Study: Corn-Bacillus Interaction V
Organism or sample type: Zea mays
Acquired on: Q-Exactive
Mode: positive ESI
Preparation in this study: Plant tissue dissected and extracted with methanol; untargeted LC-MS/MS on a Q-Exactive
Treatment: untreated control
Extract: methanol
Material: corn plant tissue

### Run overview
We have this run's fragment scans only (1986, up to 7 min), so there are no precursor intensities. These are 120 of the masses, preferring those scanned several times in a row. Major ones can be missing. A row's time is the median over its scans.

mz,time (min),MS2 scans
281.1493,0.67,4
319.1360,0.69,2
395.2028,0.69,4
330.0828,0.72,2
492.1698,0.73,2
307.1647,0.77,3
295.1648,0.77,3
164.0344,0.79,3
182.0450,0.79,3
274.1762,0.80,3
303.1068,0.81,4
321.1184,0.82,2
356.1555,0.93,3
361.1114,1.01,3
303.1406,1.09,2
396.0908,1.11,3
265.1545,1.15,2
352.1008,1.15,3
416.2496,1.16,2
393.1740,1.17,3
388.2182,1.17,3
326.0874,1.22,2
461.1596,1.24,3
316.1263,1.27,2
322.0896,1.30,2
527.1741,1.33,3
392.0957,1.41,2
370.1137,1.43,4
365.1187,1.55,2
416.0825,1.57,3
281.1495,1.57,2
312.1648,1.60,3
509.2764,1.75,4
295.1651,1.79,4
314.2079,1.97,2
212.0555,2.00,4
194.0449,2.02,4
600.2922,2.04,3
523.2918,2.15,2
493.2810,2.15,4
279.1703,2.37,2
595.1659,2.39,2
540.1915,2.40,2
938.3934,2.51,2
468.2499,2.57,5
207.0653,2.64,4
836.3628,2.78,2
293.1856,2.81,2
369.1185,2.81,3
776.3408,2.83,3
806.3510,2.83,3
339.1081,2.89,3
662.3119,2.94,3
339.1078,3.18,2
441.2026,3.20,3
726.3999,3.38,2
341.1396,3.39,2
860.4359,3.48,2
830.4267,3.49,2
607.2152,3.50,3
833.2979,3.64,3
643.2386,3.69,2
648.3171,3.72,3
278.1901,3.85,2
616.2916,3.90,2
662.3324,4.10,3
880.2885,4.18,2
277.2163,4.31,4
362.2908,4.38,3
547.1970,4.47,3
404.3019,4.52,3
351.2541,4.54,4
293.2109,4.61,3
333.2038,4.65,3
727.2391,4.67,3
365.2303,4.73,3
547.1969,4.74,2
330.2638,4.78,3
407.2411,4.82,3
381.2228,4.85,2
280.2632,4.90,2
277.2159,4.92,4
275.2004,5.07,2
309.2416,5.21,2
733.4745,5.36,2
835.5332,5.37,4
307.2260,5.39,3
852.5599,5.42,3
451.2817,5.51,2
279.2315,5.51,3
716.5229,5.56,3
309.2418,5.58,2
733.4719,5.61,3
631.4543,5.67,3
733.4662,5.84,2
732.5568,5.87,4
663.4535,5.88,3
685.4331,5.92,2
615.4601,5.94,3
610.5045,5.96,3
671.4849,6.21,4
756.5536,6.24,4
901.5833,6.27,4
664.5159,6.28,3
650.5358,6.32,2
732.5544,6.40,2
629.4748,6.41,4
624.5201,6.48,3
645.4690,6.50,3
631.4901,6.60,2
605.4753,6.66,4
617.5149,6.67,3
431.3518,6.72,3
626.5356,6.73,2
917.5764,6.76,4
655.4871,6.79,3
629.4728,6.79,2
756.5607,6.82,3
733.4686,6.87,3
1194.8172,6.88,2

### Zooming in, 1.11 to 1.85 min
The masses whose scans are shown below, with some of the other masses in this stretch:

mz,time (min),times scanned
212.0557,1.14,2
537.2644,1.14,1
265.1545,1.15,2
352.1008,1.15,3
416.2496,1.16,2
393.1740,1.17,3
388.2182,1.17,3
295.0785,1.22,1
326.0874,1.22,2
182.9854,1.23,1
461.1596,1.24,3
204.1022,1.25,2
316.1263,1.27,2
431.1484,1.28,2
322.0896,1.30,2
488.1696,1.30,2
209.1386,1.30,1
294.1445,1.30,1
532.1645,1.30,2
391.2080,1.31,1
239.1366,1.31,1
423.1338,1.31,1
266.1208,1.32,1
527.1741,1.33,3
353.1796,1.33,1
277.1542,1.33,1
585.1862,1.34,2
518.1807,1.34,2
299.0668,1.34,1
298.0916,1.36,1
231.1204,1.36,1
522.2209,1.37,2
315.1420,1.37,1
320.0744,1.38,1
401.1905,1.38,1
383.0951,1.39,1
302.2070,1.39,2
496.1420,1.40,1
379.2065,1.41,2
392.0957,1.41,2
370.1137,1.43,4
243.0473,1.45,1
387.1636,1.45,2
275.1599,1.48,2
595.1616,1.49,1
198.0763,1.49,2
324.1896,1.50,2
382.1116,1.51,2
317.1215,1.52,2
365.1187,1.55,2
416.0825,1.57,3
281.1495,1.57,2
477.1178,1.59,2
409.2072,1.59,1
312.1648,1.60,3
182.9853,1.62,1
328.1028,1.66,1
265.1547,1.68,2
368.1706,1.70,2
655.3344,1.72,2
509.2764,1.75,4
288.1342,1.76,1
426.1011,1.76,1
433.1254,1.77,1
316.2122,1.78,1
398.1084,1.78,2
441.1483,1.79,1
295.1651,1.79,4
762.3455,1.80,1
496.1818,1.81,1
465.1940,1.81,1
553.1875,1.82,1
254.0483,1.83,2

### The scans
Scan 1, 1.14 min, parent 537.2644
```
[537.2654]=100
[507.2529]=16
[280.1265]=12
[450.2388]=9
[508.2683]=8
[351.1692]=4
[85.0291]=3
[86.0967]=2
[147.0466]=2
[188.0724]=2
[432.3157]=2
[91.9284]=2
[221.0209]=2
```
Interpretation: Precursor loses CH2O to 507.2529. By mass alone: 86.0967 C5H12N+, 85.0291 C4H5O2+.

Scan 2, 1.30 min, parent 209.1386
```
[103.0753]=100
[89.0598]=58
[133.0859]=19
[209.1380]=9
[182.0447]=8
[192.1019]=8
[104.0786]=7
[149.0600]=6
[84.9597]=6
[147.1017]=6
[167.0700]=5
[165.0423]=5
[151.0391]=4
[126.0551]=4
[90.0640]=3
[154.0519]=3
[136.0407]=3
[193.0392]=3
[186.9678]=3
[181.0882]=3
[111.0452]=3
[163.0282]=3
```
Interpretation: Tentatively COCCOCCOCCOCCO (C9H20O5, [M+H]+). Likely class: Organooxygen compounds. This scan alone may not settle the call.
Ranked candidates for C9H20O5 [M+H]+:
- COCCOCCOCCOCCO, p=63%
- none of these, p=37%
Annotated peaks:
- 89.0598 = C4H9O2+
- 103.0753 = C5H11O2+
- 133.0859 = C6H13O3+ (loss of C3H8O2)
- 147.1017 = C7H15O3+ (loss of C2H6O2)
- 209.1380 = C9H21O5+ (precursor)

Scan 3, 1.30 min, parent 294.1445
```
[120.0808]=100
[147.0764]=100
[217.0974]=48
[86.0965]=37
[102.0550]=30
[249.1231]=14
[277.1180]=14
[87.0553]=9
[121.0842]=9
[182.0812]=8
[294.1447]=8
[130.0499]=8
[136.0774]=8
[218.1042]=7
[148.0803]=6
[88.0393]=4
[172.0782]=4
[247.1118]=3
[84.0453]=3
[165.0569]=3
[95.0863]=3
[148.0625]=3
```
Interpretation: Likely Phe-Gln, NC(=O)CCC(NC(=O)C(N)Cc1ccccc1)C(=O)O or a close isomer (C14H19N3O4, [M+H]+).
Annotated peaks:
- 86.0965 = C5H12N+
- 87.0553 = C3H7N2O+
- 88.0393 = C3H6NO2+
- 102.0550 = C4H8NO2+
- 120.0808 = C8H10N+
- 130.0499 = C5H8NO3+
- 147.0764 = C5H11N2O3+
- 182.0812 = C9H12NO3+
- 217.0974 = C12H13N2O2+ (loss of C2H7NO2)
- 249.1231 = C13H17N2O3+ (loss of CH3NO)
- 277.1180 = C14H17N2O4+ (loss of NH3)
- 294.1447 = C14H20N3O4+ (precursor)

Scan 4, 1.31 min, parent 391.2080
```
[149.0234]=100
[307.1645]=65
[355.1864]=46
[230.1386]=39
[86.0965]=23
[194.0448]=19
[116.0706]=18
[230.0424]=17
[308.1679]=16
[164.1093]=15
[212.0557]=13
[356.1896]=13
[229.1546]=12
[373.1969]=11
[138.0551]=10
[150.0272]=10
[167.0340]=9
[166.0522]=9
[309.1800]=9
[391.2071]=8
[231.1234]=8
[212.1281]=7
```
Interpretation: Likely formula C17H30N2O8 ([M+H]+, ion C17H31N2O8+). This scan alone may not settle the call.
Ranked candidates for C17H30N2O8 [M+H]+:
- CC(C)CC(NCC(=O)C(O)C(O)C(O)CO)C(=O)N1CCCC1C(=O)O (in silico), p=12%
- none of these, p=88%
Annotated peaks:
- 86.0965 = C5H12N+
- 116.0706 = C5H10NO2+
- 138.0551 = C7H8NO2+
- 149.0234 = C8H5O3+
- 167.0340 = C8H7O4+
- 194.0448 = C9H8NO4+
- 212.0557 = C9H10NO5+
- 212.1281 = C11H18NO3+
- 229.1546 = C11H21N2O3+
- 230.0424 = C9H10O7+•
- 230.1386 = C11H20NO4+
- 231.1234 = C11H19O5+
- 307.1645 = C16H23N2O4+
- 309.1800 = C16H25N2O4+
- 355.1864 = C17H27N2O6+ (loss of 2 H2O)
- 373.1969 = C17H29N2O7+ (loss of H2O)
- 391.2071 = C17H31N2O8+ (precursor)

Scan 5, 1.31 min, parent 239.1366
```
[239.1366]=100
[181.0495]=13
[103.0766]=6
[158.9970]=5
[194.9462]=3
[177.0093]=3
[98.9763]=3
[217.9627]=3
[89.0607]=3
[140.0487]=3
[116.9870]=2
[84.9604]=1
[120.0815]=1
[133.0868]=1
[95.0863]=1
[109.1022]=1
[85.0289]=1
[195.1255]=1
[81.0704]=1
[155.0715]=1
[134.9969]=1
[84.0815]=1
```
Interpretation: Composition C10H20N2NaO3+; not identified further. Another ion of the same compound would help confirm this.

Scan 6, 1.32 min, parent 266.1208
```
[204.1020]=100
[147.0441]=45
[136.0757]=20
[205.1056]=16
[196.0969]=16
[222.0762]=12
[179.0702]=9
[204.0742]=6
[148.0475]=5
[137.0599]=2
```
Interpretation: Likely formula C14H20NO2S ([M]+, ion C14H20NO2S+).
Ranked candidates for C14H20NO2S [M]+:
- C[S+](C)CCCNC(=O)C=Cc1ccc(O)cc1 (in silico), p=24%
- none of these, p=76%
Annotated peaks:
- 136.0757 = C8H10NO+
- 147.0441 = C9H7O2+
- 204.1020 = C12H14NO2+ (loss of C2H6S)

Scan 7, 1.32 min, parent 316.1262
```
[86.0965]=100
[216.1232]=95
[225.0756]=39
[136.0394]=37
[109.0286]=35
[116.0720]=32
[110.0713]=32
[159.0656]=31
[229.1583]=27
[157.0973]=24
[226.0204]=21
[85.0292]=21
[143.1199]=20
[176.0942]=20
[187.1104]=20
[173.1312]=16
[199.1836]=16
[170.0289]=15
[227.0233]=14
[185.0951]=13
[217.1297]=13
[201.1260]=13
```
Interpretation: Elutes with scan 3, and together they fit one molecule, C14H19N3O4, as [M+H]+ there and [M+Na]+ here. From this scan alone: By mass alone: 86.0965 C5H12N+, 85.0292 C4H5O2+. Commonly read as 86.0965 (leucine or isoleucine immonium), though other structures fit.

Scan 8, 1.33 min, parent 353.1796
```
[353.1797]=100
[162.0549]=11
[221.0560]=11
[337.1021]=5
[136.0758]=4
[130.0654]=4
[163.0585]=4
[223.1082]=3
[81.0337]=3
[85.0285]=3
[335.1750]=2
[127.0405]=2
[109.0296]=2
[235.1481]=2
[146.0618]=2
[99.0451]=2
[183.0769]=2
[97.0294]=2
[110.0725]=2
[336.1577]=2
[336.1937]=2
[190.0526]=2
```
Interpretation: By mass alone: 130.0654 C9H8N+, 99.0451 C5H7O2+, 97.0294 C5H5O2+, 85.0285 C4H5O2+. Commonly read as 130.0654 (indole methylene), though other structures fit.

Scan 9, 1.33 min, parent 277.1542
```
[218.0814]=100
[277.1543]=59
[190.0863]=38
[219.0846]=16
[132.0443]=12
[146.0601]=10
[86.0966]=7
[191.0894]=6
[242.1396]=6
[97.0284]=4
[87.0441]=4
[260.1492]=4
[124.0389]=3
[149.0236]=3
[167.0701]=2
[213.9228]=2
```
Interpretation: Ion formula probably C15H21N2O3+.
Ranked candidates for C15H21N2O3 [M]+:
- C[N+](C)(C)CCOC(=O)CC1C(=O)Nc2ccccc21 (in silico), p=13%
- none of these, p=87%
Annotated peaks:
- 86.0966 = C5H12N+
- 132.0443 = C8H6NO+
- 146.0601 = C9H8NO+
- 190.0863 = C11H12NO2+ (loss of C4H9NO)
- 218.0814 = C12H12NO3+ (loss of C3H9N)
- 277.1543 = C15H21N2O3+ (precursor)

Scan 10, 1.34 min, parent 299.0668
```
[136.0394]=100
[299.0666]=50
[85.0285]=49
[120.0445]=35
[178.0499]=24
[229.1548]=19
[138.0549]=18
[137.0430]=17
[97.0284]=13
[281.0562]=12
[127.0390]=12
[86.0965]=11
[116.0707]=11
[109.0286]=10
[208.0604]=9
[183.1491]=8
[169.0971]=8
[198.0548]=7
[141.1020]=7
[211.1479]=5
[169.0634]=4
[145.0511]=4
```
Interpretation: Precursor loses H2O to 281.0562. By mass alone: 116.0707 C5H10NO2+, 86.0965 C5H12N+, 85.0285 C4H5O2+. Ranked ion formulas (unconfirmed): C10H16N2NaO5S+ 0.10.

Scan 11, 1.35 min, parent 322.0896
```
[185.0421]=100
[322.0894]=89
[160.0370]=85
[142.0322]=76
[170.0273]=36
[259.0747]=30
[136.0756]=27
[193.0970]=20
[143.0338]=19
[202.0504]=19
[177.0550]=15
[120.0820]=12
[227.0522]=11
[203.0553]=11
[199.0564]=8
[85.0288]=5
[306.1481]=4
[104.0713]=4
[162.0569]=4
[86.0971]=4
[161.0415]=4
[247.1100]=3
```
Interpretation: [M+Na]+ of C13H17NO7; a weak lead is anthraniloyl-O-glucose, Nc1ccccc1C(=O)OC1OC(CO)C(O)C(O)C1O or something close to it.
Ranked candidates for C13H17NO7 [M+Na]+:
- anthraniloyl-O-glucose, Nc1ccccc1C(=O)OC1OC(CO)C(O)C(O)C1O, p=29%
- O=C(Nc1ccccc1)OC1OC(CO)C(O)C(O)C1O, p=5%
- none of these, p=66%
Annotated peaks:
- 85.0288 = C4H5O2+
- 136.0756 = C8H10NO+
- 160.0370 = C7H7NNaO2+
- 177.0550 = C10H9O3+
- 185.0421 = C6H10NaO5+
- 202.0504 = C11H8NO3+
- 203.0553 = C8H11O6+
- 227.0522 = C8H12NaO6+ (loss of C5H5NO)
- 322.0894 = C13H17NNaO7+ (precursor)

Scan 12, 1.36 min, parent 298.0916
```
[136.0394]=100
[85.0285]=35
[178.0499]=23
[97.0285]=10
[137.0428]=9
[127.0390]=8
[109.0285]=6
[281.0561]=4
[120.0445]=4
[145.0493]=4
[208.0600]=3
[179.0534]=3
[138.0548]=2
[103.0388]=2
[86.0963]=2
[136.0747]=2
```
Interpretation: Likely formula C13H15NO7 ([M+H]+, ion C13H16NO7+).
Ranked candidates for C13H15NO7 [M+H]+:
- O=c1oc2ccccc2n1C1OC(CO)C(O)C(O)C1O, p=30%
- O=C1OC2C(O)C(O)C(CO)OC2N1c1ccccc1O, p=25%
- none of these, p=45%
Annotated peaks:
- 85.0285 = C4H5O2+
- 97.0285 = C5H5O2+
- 109.0285 = C6H5O2+
- 127.0390 = C6H7O3+
- 136.0394 = C7H6NO2+
- 178.0499 = C9H8NO3+

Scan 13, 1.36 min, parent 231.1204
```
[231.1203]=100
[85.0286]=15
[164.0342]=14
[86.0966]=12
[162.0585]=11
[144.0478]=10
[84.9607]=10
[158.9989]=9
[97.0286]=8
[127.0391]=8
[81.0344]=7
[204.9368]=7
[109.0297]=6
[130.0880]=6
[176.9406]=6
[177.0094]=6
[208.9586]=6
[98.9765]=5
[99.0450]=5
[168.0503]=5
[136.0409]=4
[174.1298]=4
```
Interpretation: Appears at about the same time as scan 2, and together they fit one molecule, C9H20O5, as [M+H]+ there and [M+Na]+ here. Going by this scan only: By mass alone: 86.0966 C5H12N+. Commonly read as 86.0966 (leucine or isoleucine immonium), though other structures fit.

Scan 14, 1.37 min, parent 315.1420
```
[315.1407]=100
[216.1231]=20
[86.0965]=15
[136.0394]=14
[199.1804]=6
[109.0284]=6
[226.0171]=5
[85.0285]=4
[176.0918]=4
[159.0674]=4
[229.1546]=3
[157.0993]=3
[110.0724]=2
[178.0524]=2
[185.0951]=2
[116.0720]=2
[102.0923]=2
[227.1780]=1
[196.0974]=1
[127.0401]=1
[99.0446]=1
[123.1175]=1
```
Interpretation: By mass alone: 123.1175 C9H15+, 102.0923 C5H12NO+, 99.0446 C5H7O2+, 86.0965 C5H12N+, 85.0285 C4H5O2+. Commonly read as 86.0965 (leucine or isoleucine immonium), though other structures fit.

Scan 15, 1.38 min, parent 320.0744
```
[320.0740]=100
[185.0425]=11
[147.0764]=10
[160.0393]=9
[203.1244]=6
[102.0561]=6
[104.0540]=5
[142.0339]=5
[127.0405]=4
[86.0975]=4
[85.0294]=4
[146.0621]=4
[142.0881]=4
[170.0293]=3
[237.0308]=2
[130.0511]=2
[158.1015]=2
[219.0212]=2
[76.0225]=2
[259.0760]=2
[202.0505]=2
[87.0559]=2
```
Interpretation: Comes out with scan 12, and the two masses fit one molecule, C13H15NO7, as [M+H]+ there and [M+Na]+ here. The ion is then C13H15NNaO7+.

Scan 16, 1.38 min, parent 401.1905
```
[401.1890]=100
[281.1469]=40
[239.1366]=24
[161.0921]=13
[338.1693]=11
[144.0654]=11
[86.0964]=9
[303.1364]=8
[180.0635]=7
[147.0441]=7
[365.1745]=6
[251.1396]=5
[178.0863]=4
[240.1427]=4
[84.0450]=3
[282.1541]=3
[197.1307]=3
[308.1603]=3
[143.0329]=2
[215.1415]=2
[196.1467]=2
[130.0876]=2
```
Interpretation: Precursor loses C6H10O5 to 239.1366. By mass alone: 161.0921 C6H13N2O3+, 144.0654 C6H10NO3+, 86.0964 C5H12N+, 84.0450 C4H6NO+. Commonly read as 86.0964 (leucine or isoleucine immonium), though other structures fit.

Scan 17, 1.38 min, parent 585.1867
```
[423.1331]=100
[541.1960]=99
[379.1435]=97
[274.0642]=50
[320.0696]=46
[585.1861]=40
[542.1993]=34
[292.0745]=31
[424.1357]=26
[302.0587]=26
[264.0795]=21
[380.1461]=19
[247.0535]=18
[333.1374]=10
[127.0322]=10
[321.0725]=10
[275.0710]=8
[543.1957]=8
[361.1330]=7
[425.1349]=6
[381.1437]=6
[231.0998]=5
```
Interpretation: Precursor loses CO2 to 541.1960, C6H10O5 to 423.1331.

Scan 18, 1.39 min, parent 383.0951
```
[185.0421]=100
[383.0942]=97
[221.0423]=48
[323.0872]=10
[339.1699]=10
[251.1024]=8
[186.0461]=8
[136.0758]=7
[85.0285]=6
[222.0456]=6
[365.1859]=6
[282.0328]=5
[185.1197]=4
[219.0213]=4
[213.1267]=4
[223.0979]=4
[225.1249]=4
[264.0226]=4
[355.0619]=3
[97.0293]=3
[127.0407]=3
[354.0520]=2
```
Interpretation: Likely formula C15H20O10 ([M+Na]+, ion C15H20NaO10+).
Ranked candidates for C15H20O10 [M+Na]+:
- Benzoic acid + 1O, 2MeO, O-Hex, COc1cc(C(=O)OC2OC(CO)C(O)C(O)C2O)cc(OC)c1O, p=7%
- Glucosyringic acid, COc1cc(C(=O)O)cc(OC)c1OC1OC(CO)C(O)C(O)C1O, p=5%
- none of these, p=88%
Annotated peaks:
- 85.0285 = C4H5O2+
- 185.0421 = C6H10NaO5+
- 221.0423 = C9H10NaO5+
- 383.0942 = C15H20NaO10+ (precursor)

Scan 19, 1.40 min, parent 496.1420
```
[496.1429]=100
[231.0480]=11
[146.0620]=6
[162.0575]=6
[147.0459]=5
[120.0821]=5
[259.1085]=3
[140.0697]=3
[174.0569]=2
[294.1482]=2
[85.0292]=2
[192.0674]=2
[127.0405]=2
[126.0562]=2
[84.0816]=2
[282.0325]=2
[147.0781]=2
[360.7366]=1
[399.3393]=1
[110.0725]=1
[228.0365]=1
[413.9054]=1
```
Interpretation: By mass alone: 85.0292 C4H5O2+, 84.0816 C5H10N+. Commonly read as 84.0816 (lysine or pipecolate immonium), though other structures fit.

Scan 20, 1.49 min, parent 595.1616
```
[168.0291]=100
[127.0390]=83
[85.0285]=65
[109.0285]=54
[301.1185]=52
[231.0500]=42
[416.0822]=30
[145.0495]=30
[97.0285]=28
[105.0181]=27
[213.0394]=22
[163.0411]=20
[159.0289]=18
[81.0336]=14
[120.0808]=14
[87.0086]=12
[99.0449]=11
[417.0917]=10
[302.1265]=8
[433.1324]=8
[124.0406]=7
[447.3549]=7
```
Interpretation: By mass alone: 120.0808 C8H10N+, 105.0181 C3H5O4+, 99.0449 C5H7O2+, 87.0086 C3H3O3+, 85.0285 C4H5O2+. Ranked ion formulas (unconfirmed): C22H31N2O17+ 0.20.

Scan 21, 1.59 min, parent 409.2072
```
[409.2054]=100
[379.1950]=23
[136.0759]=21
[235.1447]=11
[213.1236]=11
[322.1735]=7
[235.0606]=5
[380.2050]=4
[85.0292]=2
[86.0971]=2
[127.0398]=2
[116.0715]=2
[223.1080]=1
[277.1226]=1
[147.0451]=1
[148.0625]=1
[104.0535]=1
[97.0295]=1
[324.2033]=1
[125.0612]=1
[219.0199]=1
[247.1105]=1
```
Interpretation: Ion formula probably C17H30N4NaO6+. This scan alone may not settle the call.
Annotated peaks:
- 85.0292 = C4H5O2+
- 86.0971 = C5H12N+
- 97.0295 = C5H5O2+
- 116.0715 = C5H10NO2+
- 127.0398 = C6H7O3+
- 136.0759 = C8H10NO+
- 147.0451 = C9H7O2+
- 213.1236 = C10H17N2O3+
- 322.1735 = C14H25N3NaO4+ (loss of C3H5NO2)
- 379.1950 = C16H28N4NaO5+ (loss of CH2O)
- 380.2050 = C16H29N4NaO5+•
- 409.2054 = C17H30N4NaO6+ (precursor)

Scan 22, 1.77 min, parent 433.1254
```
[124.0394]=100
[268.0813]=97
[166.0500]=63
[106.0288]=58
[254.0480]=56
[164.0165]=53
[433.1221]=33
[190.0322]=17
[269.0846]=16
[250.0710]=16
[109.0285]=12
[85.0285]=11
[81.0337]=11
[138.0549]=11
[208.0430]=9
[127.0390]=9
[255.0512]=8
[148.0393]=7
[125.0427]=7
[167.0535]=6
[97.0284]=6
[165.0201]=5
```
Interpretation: By mass alone: 85.0285 C4H5O2+. Ranked ion formulas (unconfirmed): C17H25N2O9S+ 0.18; C21H25N2O4S2+ 0.13.

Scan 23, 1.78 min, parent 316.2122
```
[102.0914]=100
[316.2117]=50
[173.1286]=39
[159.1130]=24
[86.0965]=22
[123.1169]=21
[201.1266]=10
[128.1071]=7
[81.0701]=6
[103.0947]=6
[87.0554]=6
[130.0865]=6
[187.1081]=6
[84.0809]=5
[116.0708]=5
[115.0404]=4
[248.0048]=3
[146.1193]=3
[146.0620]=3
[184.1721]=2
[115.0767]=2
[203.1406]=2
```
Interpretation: Ion formula probably C16H30NO5+. This scan alone may not settle the call.
Annotated peaks:
- 81.0701 = C6H9+
- 84.0809 = C5H10N+
- 86.0965 = C5H12N+
- 102.0914 = C5H12NO+
- 116.0708 = C5H10NO2+
- 123.1169 = C9H15+
- 128.1071 = C7H14NO+
- 130.0865 = C6H12NO2+
- 201.1266 = C14H17O+
- 316.2117 = C16H30NO5+ (precursor)

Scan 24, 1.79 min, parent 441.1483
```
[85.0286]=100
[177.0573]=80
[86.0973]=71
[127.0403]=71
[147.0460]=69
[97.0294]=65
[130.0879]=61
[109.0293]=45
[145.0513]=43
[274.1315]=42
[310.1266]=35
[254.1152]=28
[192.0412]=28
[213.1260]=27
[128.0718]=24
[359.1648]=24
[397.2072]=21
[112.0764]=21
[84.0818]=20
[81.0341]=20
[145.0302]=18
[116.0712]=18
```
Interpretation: By mass alone: 116.0712 C5H10NO2+, 112.0764 C6H10NO+, 109.0293 C6H5O2+, 97.0294 C5H5O2+, 86.0973 C5H12N+, 85.0286 C4H5O2+, 84.0818 C5H10N+, 81.0341 C5H5O+. Commonly read as 86.0973 (leucine or isoleucine immonium), 84.0818 (lysine or pipecolate immonium), though other structures fit.

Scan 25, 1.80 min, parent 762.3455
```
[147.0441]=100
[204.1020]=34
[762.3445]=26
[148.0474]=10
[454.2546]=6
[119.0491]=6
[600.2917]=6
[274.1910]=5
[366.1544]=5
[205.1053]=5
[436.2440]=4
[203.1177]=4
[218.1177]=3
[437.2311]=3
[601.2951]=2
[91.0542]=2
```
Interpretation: Likely formula C37H51N3O14 ([M+H]+, ion C37H52N3O14+).
Ranked candidates for C37H51N3O14 [M+H]+:
- O=C(C=Cc1ccc(OC2OC(CO)C(O)C(O)C2O)cc1)NCCCCNCCCNC(=O)C=Cc1ccc(OC2OC(CO)C(O)C(O)C2O)cc1 (in silico), p=13%
- none of these, p=87%
Annotated peaks:
- 119.0491 = C8H7O+
- 147.0441 = C9H7O2+
- 203.1177 = C12H15N2O+
- 204.1020 = C12H14NO2+
- 274.1910 = C16H24N3O+
- 366.1544 = C18H24NO7+
- 436.2440 = C22H34N3O6+
- 454.2546 = C22H36N3O7+
- 600.2917 = C31H42N3O9+
- 762.3445 = C37H52N3O14+ (precursor)

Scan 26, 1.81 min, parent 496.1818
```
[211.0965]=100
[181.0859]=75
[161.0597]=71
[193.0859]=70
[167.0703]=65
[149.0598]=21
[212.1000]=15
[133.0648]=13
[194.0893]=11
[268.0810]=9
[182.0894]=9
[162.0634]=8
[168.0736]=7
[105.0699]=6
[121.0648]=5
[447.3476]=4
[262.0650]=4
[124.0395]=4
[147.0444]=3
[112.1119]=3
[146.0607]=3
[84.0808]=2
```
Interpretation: Ion formula probably C23H30NO11+.
Annotated peaks:
- 105.0699 = C8H9+
- 121.0648 = C8H9O+
- 133.0648 = C9H9O+
- 149.0598 = C9H9O2+
- 161.0597 = C10H9O2+
- 167.0703 = C9H11O3+
- 181.0859 = C10H13O3+
- 193.0859 = C11H13O3+
- 211.0965 = C11H15O4+
- 268.0810 = C12H14NO6+

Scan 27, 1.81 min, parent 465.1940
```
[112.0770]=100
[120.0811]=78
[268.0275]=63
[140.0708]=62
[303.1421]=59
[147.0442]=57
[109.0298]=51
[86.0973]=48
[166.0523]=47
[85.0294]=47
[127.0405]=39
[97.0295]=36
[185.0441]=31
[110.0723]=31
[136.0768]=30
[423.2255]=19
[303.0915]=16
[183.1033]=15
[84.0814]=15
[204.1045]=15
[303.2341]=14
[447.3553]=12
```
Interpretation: Precursor loses C6H10O5 to 303.1421. By mass alone: 136.0768 C8H10NO+, 120.0811 C8H10N+, 97.0295 C5H5O2+, 86.0973 C5H12N+, 85.0294 C4H5O2+, 84.0814 C5H10N+. Commonly read as 136.0768 (tyrosine immonium), 120.0811 (phenylalanine immonium), 86.0973 (leucine or isoleucine immonium), though other structures fit.

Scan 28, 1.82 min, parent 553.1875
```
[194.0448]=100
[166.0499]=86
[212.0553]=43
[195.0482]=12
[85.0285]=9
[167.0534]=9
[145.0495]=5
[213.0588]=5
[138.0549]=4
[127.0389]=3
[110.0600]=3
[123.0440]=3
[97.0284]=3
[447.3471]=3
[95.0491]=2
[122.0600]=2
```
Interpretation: [M+NH4]+ of C21H29NO15; a weak lead is DIBOA dihexose, COc1ccc2c(c1)OC(OC1OC(CO)C(O)C(OC3OC(CO)C(O)C(O)C3O)C1O)C(=O)N2O or something close to it.
Ranked candidates for C21H29NO15 [M+NH4]+:
- DIBOA dihexose, COc1ccc2c(c1)OC(OC1OC(CO)C(O)C(OC3OC(CO)C(O)C(O)C3O)C1O)C(=O)N2O, p=26%
- COc1ccc2c(c1)OC(OC1OC(CO)C(O)C(O)C1O)C(=O)N2OC1OC(CO)C(O)C(O)C1O, p=13%
- COc1ccc2c(c1)OC(OC1OC(COC3OC(CO)C(O)C(O)C3O)C(O)C(O)C1O)C(=O)N2O (in silico), p=5%
- COc1ccc2c(c1)OC(OC1OC(CO)C(OC3OC(CO)C(O)C(O)C3O)C(O)C1O)C(=O)N2O (in silico), p=3%
- DIMBOA + O-Hex-Hex, COc1ccc2c(c1)OC(OC1OC(CO)C(O)C(O)C1OC1OC(CO)C(O)C(O)C1O)C(=O)N2O (in silico), p=3%
- none of these, p=50%
Annotated peaks:
- 85.0285 = C4H5O2+
- 145.0495 = C6H9O4+
- 166.0499 = C8H8NO3+
- 194.0448 = C9H8NO4+
- 212.0553 = C9H10NO5+

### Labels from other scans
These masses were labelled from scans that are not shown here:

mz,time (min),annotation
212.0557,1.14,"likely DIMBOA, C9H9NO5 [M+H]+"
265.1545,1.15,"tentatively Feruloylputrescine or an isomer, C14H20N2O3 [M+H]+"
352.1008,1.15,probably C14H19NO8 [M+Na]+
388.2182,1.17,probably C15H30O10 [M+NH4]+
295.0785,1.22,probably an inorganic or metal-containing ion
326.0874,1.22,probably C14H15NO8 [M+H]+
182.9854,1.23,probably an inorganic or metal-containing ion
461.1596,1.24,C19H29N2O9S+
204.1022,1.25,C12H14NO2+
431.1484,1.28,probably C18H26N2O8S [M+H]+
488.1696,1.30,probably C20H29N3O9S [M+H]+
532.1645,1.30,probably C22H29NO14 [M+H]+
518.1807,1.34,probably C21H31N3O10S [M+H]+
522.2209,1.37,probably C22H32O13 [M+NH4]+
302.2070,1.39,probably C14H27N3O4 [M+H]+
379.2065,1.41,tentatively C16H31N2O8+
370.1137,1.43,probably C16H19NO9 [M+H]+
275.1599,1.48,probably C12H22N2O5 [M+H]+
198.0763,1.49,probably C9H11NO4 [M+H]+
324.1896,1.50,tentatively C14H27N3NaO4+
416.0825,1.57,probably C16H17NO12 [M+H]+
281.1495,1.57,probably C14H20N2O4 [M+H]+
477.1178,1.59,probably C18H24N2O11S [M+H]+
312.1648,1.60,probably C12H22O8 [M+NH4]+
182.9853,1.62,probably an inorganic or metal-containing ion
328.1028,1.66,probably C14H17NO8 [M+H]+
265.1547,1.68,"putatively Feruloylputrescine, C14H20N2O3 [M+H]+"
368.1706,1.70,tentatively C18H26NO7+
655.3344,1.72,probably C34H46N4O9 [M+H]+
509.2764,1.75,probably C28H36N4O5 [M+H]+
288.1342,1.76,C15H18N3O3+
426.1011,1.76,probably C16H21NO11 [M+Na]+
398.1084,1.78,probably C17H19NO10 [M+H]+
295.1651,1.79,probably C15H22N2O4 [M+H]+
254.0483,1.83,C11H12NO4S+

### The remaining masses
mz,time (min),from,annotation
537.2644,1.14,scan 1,not assigned
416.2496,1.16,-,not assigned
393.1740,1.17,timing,probably [M+Na]+ of the molecule that gives 388.2182 (C15H30O10)
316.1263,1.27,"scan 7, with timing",probably [M+Na]+ of the molecule that gives 294.1445 (likely Phe-Gln or an isomer)
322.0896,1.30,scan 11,"tentatively anthraniloyl-O-glucose or an isomer, C13H17NO7 [M+Na]+"
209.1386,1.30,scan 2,"tentatively COCCOCCOCCOCCO, C9H20O5 [M+H]+, usually a lab contaminant"
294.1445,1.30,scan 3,"likely Phe-Gln or an isomer, C14H19N3O4 [M+H]+"
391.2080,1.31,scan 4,probably C17H30N2O8 [M+H]+
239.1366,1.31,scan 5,probably C10H20N2NaO3+
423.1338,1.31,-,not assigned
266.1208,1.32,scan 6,probably C14H20NO2S [M]+
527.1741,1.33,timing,probably [M+Na]+ of the molecule that gives 522.2209 (C22H32O13)
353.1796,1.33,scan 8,not assigned
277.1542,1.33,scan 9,tentatively C15H21N2O3+
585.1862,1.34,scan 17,not assigned
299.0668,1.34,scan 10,not assigned
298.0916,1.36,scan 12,probably C13H15NO7 [M+H]+
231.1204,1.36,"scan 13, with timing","probably [M+Na]+ of the molecule that gives 209.1386 (tentatively COCCOCCOCCOCCO), usually a lab contaminant"
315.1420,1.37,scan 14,not assigned
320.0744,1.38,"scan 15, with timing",probably [M+Na]+ of the molecule that gives 298.0916 (C13H15NO7)
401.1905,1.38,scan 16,not assigned
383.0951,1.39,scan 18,probably C15H20O10 [M+Na]+
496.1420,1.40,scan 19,not assigned
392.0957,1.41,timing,probably [M+Na]+ of the molecule that gives 370.1137 (C16H19NO9)
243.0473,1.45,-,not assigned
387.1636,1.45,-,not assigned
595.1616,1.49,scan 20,not assigned
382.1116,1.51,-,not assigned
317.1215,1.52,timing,probably [M+Na]+ of the molecule that gives 312.1648 (C12H22O8)
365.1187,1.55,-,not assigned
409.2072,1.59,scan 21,tentatively C17H30N4NaO6+
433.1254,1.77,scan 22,not assigned
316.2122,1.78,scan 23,tentatively C16H30NO5+
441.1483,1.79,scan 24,not assigned
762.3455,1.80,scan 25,probably C37H51N3O14 [M+H]+
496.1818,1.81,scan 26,tentatively C23H30NO11+
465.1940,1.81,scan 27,not assigned
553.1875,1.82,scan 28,"tentatively DIBOA dihexose or an isomer, C21H29NO15 [M+NH4]+"

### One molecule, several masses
- At 1.17 min, 2 masses probably come from one molecule, C15H30O10: 388.2182 [M+NH4]+ and 393.1740 [M+Na]+.
- At 1.30 min, 2 masses probably come from one molecule, tentatively COCCOCCOCCOCCO (C9H20O5), usually a lab contaminant: 209.1386 [M+H]+ and 231.1204 [M+Na]+.
- At 1.30 min, 2 masses probably come from one molecule, likely Phe-Gln or an isomer (C14H19N3O4): 294.1445 [M+H]+ and 316.1263 [M+Na]+.
- At 1.36 min, 2 masses probably come from one molecule, C13H15NO7: 298.0916 [M+H]+ and 320.0744 [M+Na]+.
- At 1.37 min, 2 masses probably come from one molecule, C22H32O13: 522.2209 [M+NH4]+ and 527.1741 [M+Na]+.
- At 1.43 min, 2 masses probably come from one molecule, C16H19NO9: 370.1137 [M+H]+ and 392.0957 [M+Na]+.
- At 1.60 min, 2 masses probably come from one molecule, C12H22O8: 312.1648 [M+NH4]+ and 317.1215 [M+Na]+.